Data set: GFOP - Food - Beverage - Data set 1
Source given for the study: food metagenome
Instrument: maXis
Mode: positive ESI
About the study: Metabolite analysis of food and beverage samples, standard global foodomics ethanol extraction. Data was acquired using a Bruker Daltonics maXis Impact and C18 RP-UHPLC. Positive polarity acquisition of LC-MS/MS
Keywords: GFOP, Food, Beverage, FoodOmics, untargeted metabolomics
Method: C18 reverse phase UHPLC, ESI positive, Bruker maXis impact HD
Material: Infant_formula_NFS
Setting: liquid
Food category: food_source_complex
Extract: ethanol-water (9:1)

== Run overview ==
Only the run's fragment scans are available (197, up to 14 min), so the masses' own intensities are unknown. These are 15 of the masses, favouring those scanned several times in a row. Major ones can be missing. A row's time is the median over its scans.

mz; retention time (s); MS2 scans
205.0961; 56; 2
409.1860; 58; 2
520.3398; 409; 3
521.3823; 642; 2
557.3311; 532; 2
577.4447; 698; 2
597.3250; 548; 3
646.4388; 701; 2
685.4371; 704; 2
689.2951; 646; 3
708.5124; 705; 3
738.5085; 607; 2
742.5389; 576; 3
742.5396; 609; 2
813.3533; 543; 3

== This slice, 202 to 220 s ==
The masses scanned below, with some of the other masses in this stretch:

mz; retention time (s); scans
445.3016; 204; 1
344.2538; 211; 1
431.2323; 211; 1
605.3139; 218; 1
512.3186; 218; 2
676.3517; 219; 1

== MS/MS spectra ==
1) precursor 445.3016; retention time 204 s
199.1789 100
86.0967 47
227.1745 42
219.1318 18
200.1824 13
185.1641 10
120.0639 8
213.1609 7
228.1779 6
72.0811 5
C21H41N4O6+; most likely C21H40N4O6 as [M+H]+. No structure assigned. (p = 0.99). Class: Polypeptides.
Annotated peaks: 72.0811 = C4H10N+; 86.0967 = C5H12N+; 185.1641 = C10H21N2O+; 199.1789 = C11H23N2O+; 219.1318 = C9H19N2O4+; 227.1745 = C12H23N2O2+

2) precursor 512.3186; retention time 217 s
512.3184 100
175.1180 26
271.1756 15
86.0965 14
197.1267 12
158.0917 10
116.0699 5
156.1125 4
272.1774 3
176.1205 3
C23H42N7O6+; most likely C23H41N7O6 as [M+H]+. No structure assigned. (p = 0.87). Class: Polypeptides.
Annotated peaks: 86.0965 = C5H12N+; 116.0699 = C5H10NO2+; 156.1125 = C7H14N3O+; 158.0917 = C6H12N3O2+; 175.1180 = C6H15N4O2+; 197.1267 = C10H17N2O2+; 271.1756 = C12H23N4O3+; 512.3184 = C23H42N7O6+ precursor

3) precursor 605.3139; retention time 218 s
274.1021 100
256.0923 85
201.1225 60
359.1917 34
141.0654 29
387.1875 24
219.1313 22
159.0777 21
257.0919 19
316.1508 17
C25H45N6O11+; most likely C25H44N6O11 as [M+H]+. No structure assigned. (p = 0.96). Class: Polypeptides.
Annotated peaks: 141.0654 = C6H9N2O2+; 159.0777 = C9H9N3+•; 201.1225 = C9H17N2O3+; 256.0923 = C10H14N3O5+; 257.0919 = C14H13N2O3+; 274.1021 = C10H16N3O6+
Ranked candidates for C25H44N6O11 [M+H]+: CCC(C)C(NC(=O)C(CC(=O)O)NC(=O)C(CO)NC(=O)C(C)N)C(=O)NC(CO)C(=O)NC(CC(C)C)C(=O)O: 0.16; CCC(C)C(NC(=O)C(CO)NC(=O)C(NC(=O)C(CC(=O)O)NC(=O)C(CO)NC(=O)C(C)N)C(C)CC)C(=O)O (in silico): 0.03; something else: 0.81

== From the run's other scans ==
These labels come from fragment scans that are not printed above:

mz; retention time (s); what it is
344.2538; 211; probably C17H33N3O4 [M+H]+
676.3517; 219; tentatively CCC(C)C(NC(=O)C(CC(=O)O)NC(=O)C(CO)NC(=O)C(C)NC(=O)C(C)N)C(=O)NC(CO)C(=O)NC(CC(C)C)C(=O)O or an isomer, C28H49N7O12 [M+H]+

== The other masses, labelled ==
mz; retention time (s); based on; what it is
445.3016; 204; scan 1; probably C21H40N4O6 [M+H]+
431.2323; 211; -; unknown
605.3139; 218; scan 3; probably C25H44N6O11 [M+H]+
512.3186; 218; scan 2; probably C23H41N7O6 [M+H]+